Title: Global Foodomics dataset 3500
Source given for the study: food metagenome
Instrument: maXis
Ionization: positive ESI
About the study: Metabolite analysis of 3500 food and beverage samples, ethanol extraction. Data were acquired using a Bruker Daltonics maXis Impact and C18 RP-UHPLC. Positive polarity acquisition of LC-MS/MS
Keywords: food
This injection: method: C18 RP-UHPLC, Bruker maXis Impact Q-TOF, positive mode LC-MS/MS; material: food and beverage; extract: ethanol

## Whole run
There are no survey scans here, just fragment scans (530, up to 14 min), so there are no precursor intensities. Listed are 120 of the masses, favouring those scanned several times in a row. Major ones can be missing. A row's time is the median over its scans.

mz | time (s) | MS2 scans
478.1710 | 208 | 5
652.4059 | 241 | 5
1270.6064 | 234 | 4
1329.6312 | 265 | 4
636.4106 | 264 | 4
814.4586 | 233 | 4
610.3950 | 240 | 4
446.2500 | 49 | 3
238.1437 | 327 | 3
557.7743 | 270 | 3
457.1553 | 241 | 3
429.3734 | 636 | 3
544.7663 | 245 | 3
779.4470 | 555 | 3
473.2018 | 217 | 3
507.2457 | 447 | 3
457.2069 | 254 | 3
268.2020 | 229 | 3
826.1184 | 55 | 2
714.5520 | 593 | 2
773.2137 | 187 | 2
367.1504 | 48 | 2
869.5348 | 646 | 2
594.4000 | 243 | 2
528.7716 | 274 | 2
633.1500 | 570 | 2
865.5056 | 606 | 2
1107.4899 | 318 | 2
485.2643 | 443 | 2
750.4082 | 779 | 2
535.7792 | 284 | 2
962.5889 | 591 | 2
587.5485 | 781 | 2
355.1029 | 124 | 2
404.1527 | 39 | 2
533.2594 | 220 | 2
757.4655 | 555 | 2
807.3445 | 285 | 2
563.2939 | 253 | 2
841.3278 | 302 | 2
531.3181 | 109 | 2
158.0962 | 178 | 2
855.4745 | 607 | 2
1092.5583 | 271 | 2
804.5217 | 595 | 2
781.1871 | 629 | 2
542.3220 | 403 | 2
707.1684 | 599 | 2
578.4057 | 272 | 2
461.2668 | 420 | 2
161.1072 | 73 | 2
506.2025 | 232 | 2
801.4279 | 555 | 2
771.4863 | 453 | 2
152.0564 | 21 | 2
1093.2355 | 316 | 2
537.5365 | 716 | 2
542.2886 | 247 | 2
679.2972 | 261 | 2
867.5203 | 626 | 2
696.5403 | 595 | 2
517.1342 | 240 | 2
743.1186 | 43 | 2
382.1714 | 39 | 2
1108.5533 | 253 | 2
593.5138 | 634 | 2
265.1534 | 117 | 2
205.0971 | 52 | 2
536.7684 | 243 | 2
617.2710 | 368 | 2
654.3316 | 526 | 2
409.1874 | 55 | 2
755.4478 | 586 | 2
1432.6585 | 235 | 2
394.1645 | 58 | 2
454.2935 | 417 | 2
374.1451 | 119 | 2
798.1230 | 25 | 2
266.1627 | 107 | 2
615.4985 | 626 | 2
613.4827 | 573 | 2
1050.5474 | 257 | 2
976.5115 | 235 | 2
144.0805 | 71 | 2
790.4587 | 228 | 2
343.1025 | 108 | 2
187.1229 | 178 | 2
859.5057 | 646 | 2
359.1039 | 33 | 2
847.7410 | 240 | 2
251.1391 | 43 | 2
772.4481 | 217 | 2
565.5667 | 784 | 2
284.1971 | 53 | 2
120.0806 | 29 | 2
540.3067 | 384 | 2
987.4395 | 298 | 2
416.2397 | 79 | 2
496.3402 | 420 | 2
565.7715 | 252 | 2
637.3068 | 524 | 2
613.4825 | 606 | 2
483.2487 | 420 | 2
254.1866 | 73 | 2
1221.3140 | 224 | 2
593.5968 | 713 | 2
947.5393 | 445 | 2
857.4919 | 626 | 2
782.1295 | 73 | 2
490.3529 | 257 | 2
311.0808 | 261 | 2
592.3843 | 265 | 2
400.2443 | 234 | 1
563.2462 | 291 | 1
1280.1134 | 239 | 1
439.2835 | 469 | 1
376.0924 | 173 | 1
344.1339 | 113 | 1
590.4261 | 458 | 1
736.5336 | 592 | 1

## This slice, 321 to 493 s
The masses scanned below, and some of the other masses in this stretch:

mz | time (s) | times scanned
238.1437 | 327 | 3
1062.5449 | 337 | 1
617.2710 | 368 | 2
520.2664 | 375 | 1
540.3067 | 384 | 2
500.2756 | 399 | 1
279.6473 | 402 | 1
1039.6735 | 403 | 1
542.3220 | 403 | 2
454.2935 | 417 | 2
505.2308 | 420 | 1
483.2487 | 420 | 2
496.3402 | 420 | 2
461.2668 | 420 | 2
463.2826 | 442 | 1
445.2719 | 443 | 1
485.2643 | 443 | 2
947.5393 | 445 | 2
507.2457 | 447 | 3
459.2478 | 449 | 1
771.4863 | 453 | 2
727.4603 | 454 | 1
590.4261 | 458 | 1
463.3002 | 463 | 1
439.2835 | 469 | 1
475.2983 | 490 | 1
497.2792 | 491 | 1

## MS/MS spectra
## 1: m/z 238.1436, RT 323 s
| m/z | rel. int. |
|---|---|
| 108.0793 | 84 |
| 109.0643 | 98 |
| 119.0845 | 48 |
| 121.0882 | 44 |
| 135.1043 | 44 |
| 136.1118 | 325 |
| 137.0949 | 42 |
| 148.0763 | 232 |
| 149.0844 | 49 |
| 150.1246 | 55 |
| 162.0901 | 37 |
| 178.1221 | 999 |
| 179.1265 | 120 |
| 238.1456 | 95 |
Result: Ion C13H20NO3+, likely [M+H]+ of C13H19NO3; structure open. Confidence 0.85.
Peak assignments:
- 109.0643 C7H9O+ (C6H11NO2 lost)
- 119.0845 C9H11+ (C4H9NO3 lost)
- 136.1118 C9H14N+ (C4H6O3 lost)
- 137.0949 C9H13O+ (C4H7NO2 lost)
- 148.0763 C9H10NO+ (C4H10O2 lost)
- 178.1221 C11H16NO+ (C2H4O2 lost)
- 238.1456 C13H20NO3+ precursor

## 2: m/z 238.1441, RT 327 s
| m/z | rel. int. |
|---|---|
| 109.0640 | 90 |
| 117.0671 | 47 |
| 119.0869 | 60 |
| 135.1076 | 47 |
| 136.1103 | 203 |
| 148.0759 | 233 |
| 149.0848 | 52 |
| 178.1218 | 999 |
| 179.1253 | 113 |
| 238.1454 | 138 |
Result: Ion C13H20NO3+, likely [M+H]+ of C13H19NO3; structure open. Confidence 0.89.
Peak assignments:
- 109.0640 C7H9O+ (C6H11NO2 lost)
- 148.0759 C9H10NO+ (C4H10O2 lost)
- 178.1218 C11H16NO+ (C2H4O2 lost)
- 238.1454 C13H20NO3+ precursor

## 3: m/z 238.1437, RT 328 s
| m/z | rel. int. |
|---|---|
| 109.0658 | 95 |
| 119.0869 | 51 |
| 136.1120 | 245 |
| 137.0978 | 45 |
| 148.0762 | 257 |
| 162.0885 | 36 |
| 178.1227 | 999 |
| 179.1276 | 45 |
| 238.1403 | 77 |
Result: Ion C13H20NO3+, likely [M+H]+ of C13H19NO3; structure open. Confidence 0.86.
Peak assignments:
- 136.1120 C9H14N+ (C4H6O3 lost)
- 148.0762 C9H10NO+ (C4H10O2 lost)
- 178.1227 C11H16NO+ (C2H4O2 lost)

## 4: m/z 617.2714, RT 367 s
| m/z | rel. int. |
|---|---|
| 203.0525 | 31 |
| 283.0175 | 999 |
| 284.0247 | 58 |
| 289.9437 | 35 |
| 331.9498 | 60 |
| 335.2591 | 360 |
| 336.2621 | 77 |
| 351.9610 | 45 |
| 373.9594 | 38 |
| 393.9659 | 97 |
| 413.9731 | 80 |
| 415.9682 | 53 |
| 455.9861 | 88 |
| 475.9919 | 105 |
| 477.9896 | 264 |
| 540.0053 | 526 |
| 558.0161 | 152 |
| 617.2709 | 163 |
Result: Ion C27H47NaO12P+, likely [M+Na]+ of C27H47O12P; structure open. Confidence 0.98.
Peak assignments:
- 283.0175 C6H13NaO9P+
- 335.2591 C21H35O3+
- 617.2709 C27H47NaO12P+ precursor

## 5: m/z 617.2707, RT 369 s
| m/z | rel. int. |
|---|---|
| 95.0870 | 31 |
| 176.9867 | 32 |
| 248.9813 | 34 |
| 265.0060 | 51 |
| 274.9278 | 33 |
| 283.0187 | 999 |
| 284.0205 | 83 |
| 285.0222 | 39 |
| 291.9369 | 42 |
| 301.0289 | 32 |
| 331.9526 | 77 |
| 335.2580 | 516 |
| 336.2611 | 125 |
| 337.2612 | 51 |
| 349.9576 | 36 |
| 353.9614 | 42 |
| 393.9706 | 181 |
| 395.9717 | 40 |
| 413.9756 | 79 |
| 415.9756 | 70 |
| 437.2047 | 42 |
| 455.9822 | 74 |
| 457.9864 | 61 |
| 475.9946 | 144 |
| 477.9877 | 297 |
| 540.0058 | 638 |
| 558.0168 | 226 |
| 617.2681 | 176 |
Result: Ion C27H47NaO12P+, likely [M+Na]+ of C27H47O12P; structure open.

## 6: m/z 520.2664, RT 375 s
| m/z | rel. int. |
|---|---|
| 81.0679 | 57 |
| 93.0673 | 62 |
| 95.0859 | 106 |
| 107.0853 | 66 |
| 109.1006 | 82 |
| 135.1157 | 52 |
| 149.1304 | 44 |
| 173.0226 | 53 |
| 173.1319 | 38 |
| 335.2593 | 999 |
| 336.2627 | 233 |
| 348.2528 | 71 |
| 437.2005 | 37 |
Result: Probably LPS 18:3, C24H42NO9P, as [M+H]+. Confidence 0.77.
Peak assignments:
- 95.0859 C7H11+
- 107.0853 C8H11+
- 109.1006 C8H13+
- 135.1157 C10H15+
- 348.2528 C21H34NO3+ (C3H9O6P lost)

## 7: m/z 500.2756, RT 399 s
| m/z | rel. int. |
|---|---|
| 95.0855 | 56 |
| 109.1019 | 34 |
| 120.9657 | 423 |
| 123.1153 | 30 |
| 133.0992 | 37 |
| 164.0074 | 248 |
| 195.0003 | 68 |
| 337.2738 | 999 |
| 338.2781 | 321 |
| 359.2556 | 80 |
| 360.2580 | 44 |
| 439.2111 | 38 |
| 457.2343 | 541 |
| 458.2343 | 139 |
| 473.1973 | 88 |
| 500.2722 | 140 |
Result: Ion formula C23H44NNaO7P+; adduct and structure open. This scan alone may not settle the call.

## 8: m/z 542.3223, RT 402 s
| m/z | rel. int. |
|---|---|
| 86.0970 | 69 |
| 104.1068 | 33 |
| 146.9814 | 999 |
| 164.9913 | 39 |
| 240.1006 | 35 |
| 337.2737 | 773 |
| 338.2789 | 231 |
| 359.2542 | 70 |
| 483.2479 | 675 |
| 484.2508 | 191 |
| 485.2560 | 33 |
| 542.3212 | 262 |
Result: Ion C26H50NNaO7P+, likely [M+Na]+ of C26H50NO7P; structure open. Confidence 1.00.
Peak assignments:
- 86.0970 C5H12N+
- 146.9814 C2H5NaO4P+
- 337.2737 C21H37O3+
- 359.2542 C21H36NaO3+ (C5H14NO4P lost)
- 483.2479 C23H41NaO7P+ (C3H9N lost)
- 542.3212 C26H50NNaO7P+ precursor

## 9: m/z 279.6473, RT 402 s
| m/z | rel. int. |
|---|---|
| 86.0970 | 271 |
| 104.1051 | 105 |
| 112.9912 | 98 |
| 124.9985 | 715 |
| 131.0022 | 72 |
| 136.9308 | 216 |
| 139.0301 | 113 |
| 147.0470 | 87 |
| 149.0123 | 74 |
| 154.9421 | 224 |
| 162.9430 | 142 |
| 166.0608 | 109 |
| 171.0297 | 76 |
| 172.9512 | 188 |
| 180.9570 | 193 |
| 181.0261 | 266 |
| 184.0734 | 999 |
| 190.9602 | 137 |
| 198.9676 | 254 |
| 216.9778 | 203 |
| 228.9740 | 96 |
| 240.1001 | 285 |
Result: Reads as inorganic or metal-containing ion. This scan alone may not settle the call. Confidence 0.62.

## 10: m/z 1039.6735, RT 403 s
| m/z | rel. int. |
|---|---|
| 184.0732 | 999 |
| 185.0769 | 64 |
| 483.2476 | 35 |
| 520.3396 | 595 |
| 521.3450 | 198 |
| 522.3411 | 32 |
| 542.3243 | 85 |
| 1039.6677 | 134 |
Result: Elutes with scan 8, and together they fit one molecule, C26H50NO7P, as [M+Na]+ there and [2M+H]+ here. The ion is then C52H101N2O14P2+.
Peak assignments:
- 184.0732 C5H15NO4P+
- 1039.6677 C52H101N2O14P2+ precursor

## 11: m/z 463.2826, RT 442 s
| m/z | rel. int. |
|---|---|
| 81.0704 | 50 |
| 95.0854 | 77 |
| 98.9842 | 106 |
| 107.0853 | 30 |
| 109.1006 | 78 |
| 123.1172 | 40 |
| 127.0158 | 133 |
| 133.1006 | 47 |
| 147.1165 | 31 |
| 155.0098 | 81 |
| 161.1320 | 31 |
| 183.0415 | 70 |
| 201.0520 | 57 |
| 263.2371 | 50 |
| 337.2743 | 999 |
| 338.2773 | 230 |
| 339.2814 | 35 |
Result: [M+H]+ of C23H43O7P; a weak lead is CCCCCC=CCC=CCCCCCCCC(=O)OCC(O)COP(=O)(O)OCC or something close to it. Confidence 0.53.
Possible structures for C23H43O7P [M+H]+ (probability):
- CCCCCC=CCC=CCCCCCCCC(=O)OCC(O)COP(=O)(O)OCC (41%)
- CCCCCC=CCC=CCCCCCCCC(=O)OC(CO)COP(=O)(O)OCC (in silico) (5%)
- other (54%)
Peak assignments:
- 81.0704 C6H9+
- 95.0854 C7H11+
- 98.9842 H4O4P+
- 109.1006 C8H13+
- 127.0158 C2H8O4P+
- 133.1006 C10H13+
- 155.0098 C3H8O5P+
- 183.0415 C5H12O5P+
- 201.0520 C5H14O6P+
- 263.2371 C18H31O+
- 337.2743 C21H37O3+ (C2H7O4P lost)

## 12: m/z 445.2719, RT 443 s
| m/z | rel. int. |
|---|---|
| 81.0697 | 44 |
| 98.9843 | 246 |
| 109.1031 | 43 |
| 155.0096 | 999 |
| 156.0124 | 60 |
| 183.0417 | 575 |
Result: Appears at about the same time as scan 11, and together they fit one molecule, C23H43O7P, as [M+H]+ there and [M+H-H2O]+ here. So this ion is probably C23H42O6P+.
Peak assignments:
- 81.0697 C6H9+
- 98.9843 H4O4P+
- 155.0096 C3H8O5P+
- 183.0417 C5H12O5P+

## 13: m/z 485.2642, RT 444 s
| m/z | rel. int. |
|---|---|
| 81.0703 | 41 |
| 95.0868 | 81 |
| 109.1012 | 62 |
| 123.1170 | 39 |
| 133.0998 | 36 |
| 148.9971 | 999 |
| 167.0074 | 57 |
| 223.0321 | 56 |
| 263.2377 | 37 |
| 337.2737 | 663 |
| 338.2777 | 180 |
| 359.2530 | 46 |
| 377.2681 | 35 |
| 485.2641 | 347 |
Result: Elutes with scan 11, and the two masses fit one molecule, C23H43O7P, as [M+H]+ there and [M+Na]+ here. [M+Na]+ of C23H43O7P; a weak lead is CCCCCC=CCC=CCCCCCCCC(=O)OCC(O)COP(=O)(O)OCC or something close to it. Confidence 0.52. Class: Glycerophospholipids.
Possible structures for C23H43O7P [M+Na]+ (probability):
- CCCCCC=CCC=CCCCCCCCC(=O)OCC(O)COP(=O)(O)OCC (35%)
- CCCCCC=CCC=CCCCCCCCC(=O)OCC(O)COP(=O)(OC)OC (in silico) (7%)
- other (58%)
Peak assignments:
- 81.0703 C6H9+
- 109.1012 C8H13+
- 148.9971 C2H7NaO4P+
- 167.0074 C2H9NaO5P+
- 337.2737 C21H37O3+ (C2H6NaO4P lost)
- 485.2641 C23H43NaO7P+ precursor

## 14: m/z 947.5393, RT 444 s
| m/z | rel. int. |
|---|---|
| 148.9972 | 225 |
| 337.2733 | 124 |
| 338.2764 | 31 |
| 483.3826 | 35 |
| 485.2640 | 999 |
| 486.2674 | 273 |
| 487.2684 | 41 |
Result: Appears at about the same time as scan 11, and together they fit one molecule, C23H43O7P, as [M+H]+ there and [2M+Na]+ here. That would make the ion C46H86NaO14P2+.
Peak assignments:
- 148.9972 C2H7NaO4P+
- 337.2733 C21H37O3+

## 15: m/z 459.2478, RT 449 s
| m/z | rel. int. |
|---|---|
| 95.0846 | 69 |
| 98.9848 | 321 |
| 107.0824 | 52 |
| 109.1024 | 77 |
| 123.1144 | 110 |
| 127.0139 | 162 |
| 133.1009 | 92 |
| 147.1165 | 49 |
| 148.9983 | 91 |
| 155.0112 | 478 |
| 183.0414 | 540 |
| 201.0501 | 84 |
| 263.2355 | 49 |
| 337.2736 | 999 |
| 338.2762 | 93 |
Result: Ion formula C21H41NaO7P+; adduct and structure open. This scan alone may not settle the call.

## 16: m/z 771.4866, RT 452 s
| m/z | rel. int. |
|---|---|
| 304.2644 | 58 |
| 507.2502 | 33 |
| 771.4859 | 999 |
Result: Tentative composition C39H72NaO13+. Another ion of the same compound would help confirm this.

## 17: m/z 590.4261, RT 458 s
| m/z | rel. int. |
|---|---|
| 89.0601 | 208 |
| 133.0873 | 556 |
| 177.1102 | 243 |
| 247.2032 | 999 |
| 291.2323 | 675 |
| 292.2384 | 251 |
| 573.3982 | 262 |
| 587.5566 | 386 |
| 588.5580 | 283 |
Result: Ion formula C31H60NO9+; adduct and structure open. This scan alone may not settle the call.

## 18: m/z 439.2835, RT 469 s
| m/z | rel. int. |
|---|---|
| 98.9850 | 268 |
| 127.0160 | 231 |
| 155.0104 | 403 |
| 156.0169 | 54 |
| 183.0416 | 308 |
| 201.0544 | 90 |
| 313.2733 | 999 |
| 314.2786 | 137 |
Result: [M+H]+ of C21H43O7P; a weak lead is CCCCCCCCCCCCCCCC(=O)OCC(O)COP(=O)(O)OCC or something close to it. Confidence 0.69.
Peak assignments:
- 98.9850 H4O4P+
- 127.0160 C2H8O4P+
- 155.0104 C3H8O5P+
- 183.0416 C5H12O5P+
- 313.2733 C19H37O3+ (C2H7O4P lost)

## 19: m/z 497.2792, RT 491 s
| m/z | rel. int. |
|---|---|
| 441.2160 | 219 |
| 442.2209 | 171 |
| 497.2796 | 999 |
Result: Tentatively bis(2,4-ditert-butylphenyl) hydrogen phosphate, CC(C)(C)c1ccc(OP(=O)(O)Oc2ccc(C(C)(C)C)cc2C(C)(C)C)c(C(C)(C)C)c1 (C28H43O4P, [M+Na]+). Another ion of the same compound would help confirm this. Confidence 0.54.
Peak assignments:
- 441.2160 C24H35NaO4P+ (C4H8 lost)
- 497.2796 C28H43NaO4P+ precursor

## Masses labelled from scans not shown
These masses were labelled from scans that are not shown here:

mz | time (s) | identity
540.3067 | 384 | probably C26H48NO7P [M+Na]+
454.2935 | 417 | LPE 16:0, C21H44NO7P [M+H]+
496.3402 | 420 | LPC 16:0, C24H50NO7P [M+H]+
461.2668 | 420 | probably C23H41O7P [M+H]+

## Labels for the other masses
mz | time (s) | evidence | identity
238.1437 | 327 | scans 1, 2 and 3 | probably C13H19NO3 [M+H]+
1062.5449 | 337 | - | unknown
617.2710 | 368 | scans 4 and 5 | probably C27H47O12P [M+Na]+
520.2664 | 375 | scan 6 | likely LPS 18:3, C24H42NO9P [M+H]+
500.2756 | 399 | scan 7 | probably C23H44NNaO7P+
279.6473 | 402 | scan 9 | probably an inorganic or metal-containing ion
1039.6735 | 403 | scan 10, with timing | probably [2M+H]+ of the molecule that gives 542.3220 (C26H50NO7P)
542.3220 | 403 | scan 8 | probably C26H50NO7P [M+Na]+
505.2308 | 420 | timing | probably [M+2Na-H]+ of the molecule that gives 461.2668 (C23H41O7P)
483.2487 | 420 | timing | probably [M+Na]+ of the molecule that gives 461.2668 (C23H41O7P)
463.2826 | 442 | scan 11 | tentatively CCCCCC=CCC=CCCCCCCCC(=O)OCC(O)COP(=O)(O)OCC or an isomer, C23H43O7P [M+H]+
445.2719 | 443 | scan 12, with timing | probably [M+H-H2O]+ of the molecule that gives 463.2826 (tentatively CCCCCC=CCC=CCCCCCCCC(=O)OCC(O)COP(=O)(O)OCC or an isomer)
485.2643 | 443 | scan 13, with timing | probably [M+Na]+ of the molecule that gives 463.2826 (tentatively CCCCCC=CCC=CCCCCCCCC(=O)OCC(O)COP(=O)(O)OCC or an isomer)
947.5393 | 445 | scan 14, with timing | probably [2M+Na]+ of the molecule that gives 463.2826 (tentatively CCCCCC=CCC=CCCCCCCCC(=O)OCC(O)COP(=O)(O)OCC or an isomer)
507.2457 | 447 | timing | probably [M+2Na-H]+ of the molecule that gives 463.2826 (tentatively CCCCCC=CCC=CCCCCCCCC(=O)OCC(O)COP(=O)(O)OCC or an isomer)
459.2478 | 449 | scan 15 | probably C21H41NaO7P+
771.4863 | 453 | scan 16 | tentatively C39H72NaO13+
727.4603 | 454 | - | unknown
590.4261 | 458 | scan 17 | probably C31H60NO9+
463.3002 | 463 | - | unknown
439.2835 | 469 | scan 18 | tentatively CCCCCCCCCCCCCCCC(=O)OCC(O)COP(=O)(O)OCC or an isomer, C21H43O7P [M+H]+
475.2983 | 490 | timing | probably [M+H]+ of the molecule that gives 497.2792 (C28H43O4P), usually a lab contaminant
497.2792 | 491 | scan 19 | tentatively bis(2,4-ditert-butylphenyl) hydrogen phosphate, C28H43O4P [M+Na]+, usually a lab contaminant

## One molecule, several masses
- At 403 s, 2 masses probably come from one molecule, C26H50NO7P: 542.3220 [M+Na]+ and 1039.6735 [2M+H]+.
- At 420 s, 3 masses probably come from one molecule, C23H41O7P: 461.2668 [M+H]+, 483.2487 [M+Na]+ and 505.2308 [M+2Na-H]+.
- At 442 s, 5 masses probably come from one molecule, tentatively CCCCCC=CCC=CCCCCCCCC(=O)OCC(O)COP(=O)(O)OCC or an isomer (C23H43O7P): 463.2826 [M+H]+, 485.2643 [M+Na]+, 445.2719 [M+H-H2O]+, 507.2457 [M+2Na-H]+ and 947.5393 [2M+Na]+.
- At 491 s, 2 masses probably come from one molecule, tentatively bis(2,4-ditert-butylphenyl) hydrogen phosphate (C28H43O4P), usually a lab contaminant: 497.2792 [M+Na]+ and 475.2983 [M+H]+.